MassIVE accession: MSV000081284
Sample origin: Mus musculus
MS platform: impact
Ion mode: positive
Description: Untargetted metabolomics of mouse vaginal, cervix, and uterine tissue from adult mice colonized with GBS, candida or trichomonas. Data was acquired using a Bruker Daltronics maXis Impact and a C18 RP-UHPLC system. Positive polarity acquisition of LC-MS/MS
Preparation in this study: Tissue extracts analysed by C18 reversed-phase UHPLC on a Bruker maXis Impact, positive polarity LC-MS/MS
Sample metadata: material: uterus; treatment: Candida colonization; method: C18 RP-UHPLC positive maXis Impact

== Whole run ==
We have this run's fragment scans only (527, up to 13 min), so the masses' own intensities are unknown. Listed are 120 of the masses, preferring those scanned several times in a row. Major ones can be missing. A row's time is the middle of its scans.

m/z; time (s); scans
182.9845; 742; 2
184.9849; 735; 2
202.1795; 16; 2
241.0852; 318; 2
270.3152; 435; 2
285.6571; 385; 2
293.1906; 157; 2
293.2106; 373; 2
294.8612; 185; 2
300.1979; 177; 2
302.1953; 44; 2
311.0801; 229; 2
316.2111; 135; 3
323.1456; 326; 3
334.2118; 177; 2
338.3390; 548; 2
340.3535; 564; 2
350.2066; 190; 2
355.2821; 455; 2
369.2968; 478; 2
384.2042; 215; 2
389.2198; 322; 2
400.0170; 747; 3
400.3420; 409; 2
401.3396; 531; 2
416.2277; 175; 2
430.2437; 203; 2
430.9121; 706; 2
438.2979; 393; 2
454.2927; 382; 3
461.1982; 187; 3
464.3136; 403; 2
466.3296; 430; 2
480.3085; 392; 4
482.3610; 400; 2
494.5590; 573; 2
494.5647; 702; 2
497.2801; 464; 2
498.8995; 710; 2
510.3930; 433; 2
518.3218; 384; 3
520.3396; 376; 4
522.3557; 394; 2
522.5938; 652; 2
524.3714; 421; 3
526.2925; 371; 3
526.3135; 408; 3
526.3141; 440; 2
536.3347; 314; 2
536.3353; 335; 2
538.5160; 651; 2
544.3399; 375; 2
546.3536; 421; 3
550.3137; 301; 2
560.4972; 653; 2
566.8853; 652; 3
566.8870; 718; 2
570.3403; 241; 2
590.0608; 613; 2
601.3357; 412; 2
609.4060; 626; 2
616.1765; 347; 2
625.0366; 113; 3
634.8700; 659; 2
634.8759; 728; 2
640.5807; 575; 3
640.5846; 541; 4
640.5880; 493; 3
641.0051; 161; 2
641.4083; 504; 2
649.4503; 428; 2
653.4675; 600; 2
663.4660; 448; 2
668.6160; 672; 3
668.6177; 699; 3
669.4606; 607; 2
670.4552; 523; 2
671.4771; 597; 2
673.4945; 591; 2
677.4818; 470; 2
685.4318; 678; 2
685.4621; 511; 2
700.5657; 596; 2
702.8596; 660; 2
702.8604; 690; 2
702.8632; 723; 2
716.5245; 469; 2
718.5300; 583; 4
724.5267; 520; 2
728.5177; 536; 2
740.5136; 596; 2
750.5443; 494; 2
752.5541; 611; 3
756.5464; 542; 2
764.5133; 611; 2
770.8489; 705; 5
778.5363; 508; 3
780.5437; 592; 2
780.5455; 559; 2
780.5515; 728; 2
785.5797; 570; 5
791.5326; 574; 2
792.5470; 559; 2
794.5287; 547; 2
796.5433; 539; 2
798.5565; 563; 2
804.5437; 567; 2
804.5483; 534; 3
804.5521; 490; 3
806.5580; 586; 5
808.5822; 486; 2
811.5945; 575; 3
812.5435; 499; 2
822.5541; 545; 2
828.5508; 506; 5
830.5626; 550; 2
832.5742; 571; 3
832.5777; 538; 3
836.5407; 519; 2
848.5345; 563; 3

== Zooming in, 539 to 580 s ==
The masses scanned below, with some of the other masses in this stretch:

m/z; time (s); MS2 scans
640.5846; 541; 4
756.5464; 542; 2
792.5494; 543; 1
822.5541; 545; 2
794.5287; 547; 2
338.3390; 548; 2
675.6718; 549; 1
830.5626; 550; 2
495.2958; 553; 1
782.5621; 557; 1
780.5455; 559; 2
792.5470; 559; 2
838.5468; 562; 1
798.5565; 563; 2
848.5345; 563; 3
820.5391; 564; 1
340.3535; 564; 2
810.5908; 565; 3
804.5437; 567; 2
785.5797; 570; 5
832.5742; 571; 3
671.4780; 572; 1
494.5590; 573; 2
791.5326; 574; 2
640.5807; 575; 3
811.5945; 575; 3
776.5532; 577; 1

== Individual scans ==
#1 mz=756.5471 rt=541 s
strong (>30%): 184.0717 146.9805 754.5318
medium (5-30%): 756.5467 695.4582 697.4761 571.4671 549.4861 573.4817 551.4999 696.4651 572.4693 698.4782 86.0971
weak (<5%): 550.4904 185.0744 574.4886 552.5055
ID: Precursor loses C3H9N to 697.4761. Small ions: 86.0971 C5H12N+. No confident formula. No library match. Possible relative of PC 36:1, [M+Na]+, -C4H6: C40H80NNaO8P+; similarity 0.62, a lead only.

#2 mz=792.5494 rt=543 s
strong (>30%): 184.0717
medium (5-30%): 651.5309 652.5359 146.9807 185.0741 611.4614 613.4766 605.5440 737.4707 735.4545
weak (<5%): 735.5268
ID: Ion formula C45H79NO8P+; adduct and structure open.

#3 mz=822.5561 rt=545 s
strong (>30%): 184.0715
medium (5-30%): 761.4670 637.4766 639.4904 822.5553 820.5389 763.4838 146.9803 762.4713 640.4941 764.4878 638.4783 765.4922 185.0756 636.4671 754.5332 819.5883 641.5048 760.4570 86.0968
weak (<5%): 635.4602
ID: Ion formula probably C44H80NNaO9P+. The selected precursor is its M+2 isotope peak. Estimated probability 0.73.

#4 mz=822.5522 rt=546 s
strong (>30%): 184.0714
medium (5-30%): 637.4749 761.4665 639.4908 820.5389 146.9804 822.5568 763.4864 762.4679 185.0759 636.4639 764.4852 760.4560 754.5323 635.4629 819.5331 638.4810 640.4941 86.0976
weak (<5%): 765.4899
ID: Ion formula probably C44H80NNaO9P+. The selected precursor is its M+2 isotope peak. Estimated probability 0.83.

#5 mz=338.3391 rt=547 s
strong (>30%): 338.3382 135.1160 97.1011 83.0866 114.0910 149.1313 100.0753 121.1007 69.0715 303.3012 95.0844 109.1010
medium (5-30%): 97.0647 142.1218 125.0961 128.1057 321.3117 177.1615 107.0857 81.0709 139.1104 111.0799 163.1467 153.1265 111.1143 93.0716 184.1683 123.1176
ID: Precursor loses NH3 to 321.3117, H2O + NH3 to 303.3012. Small ions: 123.1176 C9H15+, 121.1007 C9H13+, 109.1010 C8H13+, 107.0857 C8H11+, 97.1011 C7H13+, 83.0866 C6H11+, 81.0709 C6H9+. No confident formula. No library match.

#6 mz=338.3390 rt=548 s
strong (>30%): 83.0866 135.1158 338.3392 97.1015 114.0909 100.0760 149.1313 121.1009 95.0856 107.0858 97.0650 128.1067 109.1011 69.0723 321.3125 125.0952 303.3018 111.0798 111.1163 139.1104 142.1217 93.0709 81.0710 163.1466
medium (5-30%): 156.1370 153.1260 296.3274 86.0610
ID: Precursor loses NH3 to 321.3125, H2O + NH3 to 303.3018, C2H2O to 296.3274. Small ions: 121.1009 C9H13+, 111.1163 C8H15+, 109.1011 C8H13+, 107.0858 C8H11+, 100.0760 C5H10NO+, 97.1015 C7H13+, 97.0650 C6H9O+, 95.0856 C7H11+, 93.0709 C7H9+, 86.0610 C4H8NO+, 83.0866 C6H11+. No confident formula. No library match.

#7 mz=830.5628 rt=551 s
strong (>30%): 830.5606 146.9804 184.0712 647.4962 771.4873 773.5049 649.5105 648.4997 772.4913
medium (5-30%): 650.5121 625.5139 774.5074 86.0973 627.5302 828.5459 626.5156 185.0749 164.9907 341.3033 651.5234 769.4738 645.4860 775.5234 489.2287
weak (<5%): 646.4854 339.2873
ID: Precursor loses C3H9N to 771.4873. Small ions: 86.0973 C5H12N+. No confident formula. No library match. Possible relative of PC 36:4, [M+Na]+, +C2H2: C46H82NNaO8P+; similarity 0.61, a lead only.

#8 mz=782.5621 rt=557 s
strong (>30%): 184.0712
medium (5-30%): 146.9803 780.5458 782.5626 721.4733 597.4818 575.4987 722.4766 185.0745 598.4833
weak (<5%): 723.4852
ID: Ion formula probably C42H82NNaO8P+. A better scan would help confirm this. Estimated probability 0.79.

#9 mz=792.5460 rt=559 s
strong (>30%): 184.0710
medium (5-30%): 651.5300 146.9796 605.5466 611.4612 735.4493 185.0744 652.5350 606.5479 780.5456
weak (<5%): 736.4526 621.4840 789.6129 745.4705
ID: Ion formula probably C43H80NNaO8P+. A better scan would help confirm this. Estimated probability 0.62.
Fragment ions:
- m/z 605.5466 C37H74NaO4+
- m/z 651.5300 C41H72NaO4+

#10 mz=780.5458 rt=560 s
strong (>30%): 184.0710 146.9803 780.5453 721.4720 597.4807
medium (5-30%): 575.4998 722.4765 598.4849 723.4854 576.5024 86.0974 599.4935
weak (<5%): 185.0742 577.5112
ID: Precursor loses C3H9N to 721.4720. Small ions: 86.0974 C5H12N+. No confident formula. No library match.

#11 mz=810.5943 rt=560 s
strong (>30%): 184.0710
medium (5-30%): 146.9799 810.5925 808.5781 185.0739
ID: Ion formula C46H85NO8P+; adduct and structure open.

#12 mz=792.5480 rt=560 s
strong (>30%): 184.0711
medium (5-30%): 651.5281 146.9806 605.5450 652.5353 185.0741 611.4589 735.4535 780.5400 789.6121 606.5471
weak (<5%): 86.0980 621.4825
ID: Ion formula C45H79NO8P+; adduct and structure open.

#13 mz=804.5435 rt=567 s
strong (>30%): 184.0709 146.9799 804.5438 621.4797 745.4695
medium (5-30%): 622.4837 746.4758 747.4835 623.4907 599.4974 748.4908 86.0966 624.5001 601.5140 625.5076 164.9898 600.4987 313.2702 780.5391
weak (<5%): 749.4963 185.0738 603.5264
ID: Precursor loses C3H9N to 745.4695. Small ions: 86.0966 C5H12N+. No confident formula. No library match.

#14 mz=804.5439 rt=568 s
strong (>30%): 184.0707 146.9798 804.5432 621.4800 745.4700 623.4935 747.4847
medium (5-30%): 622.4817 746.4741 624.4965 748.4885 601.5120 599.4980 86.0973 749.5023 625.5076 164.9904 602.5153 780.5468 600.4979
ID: Precursor loses C3H9N to 745.4700. Small ions: 86.0973 C5H12N+. No confident formula. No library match.

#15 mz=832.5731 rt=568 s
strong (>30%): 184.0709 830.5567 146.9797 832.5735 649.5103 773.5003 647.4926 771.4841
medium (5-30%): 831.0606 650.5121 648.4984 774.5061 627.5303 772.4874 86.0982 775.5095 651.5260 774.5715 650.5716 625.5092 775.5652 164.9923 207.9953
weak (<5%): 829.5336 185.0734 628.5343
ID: Ion formula probably C46H82NNaO8P+. The selected precursor is its M+2 isotope peak. Estimated probability 0.75.

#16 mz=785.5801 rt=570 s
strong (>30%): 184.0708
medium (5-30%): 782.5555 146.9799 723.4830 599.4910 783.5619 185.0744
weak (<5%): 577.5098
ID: Ion formula probably C43H82N2O8P+. This ion alone may not settle the call.

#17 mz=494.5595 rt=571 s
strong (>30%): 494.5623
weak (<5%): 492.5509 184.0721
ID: Likely inorganic or metal-containing ion. A better scan would help confirm this. Estimated probability 0.75.

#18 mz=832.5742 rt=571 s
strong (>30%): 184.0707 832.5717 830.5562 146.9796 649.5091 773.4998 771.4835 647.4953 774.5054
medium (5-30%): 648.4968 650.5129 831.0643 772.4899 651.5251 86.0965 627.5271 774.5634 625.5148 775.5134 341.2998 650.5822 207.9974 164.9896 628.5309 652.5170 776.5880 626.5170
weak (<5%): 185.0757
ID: Ion formula probably C46H82NNaO8P+. The selected precursor is its M+2 isotope peak. Estimated probability 0.63.

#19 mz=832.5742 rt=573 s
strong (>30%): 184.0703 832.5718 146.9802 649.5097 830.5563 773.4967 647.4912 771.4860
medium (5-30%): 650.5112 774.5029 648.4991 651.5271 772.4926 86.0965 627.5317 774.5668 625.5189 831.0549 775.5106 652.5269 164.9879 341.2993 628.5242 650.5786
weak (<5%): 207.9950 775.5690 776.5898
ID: Ion formula probably C46H82NNaO8P+. The selected precursor is its M+2 isotope peak. Estimated probability 0.62.

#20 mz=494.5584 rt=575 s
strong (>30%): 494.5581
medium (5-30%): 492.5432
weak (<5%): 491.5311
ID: Likely inorganic or metal-containing ion. A better scan would help confirm this. Estimated probability 0.59.

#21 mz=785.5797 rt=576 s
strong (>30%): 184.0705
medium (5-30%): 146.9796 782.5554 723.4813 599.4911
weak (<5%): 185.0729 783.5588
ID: Ion formula probably C43H82N2O8P+. This ion alone may not settle the call.

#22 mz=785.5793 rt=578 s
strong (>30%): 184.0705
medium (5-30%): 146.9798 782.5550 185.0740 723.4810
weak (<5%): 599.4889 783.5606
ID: Ion formula probably C43H82N2O8P+. This ion alone may not settle the call.

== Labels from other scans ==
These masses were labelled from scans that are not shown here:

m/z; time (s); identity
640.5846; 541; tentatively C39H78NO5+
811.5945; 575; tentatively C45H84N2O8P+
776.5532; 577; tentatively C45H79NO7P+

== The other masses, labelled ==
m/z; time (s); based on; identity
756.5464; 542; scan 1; unknown
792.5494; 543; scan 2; probably C45H79NO8P+
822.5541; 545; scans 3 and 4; perhaps an isotope peak of C44H80NNaO9P+
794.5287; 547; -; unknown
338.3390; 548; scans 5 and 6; unknown
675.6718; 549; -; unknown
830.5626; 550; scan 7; unknown
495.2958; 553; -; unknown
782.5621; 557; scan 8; tentatively C42H82NNaO8P+
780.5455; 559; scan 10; unknown
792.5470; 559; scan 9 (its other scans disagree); tentatively C43H80NNaO8P+
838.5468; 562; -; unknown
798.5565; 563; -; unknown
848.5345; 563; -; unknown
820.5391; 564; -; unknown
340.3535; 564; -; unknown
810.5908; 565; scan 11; probably C46H85NO8P+
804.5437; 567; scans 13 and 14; unknown
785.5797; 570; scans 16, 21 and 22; tentatively C43H82N2O8P+
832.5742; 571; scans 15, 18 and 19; perhaps an isotope peak of C46H82NNaO8P+
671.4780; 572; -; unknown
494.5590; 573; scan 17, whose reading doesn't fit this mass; unknown
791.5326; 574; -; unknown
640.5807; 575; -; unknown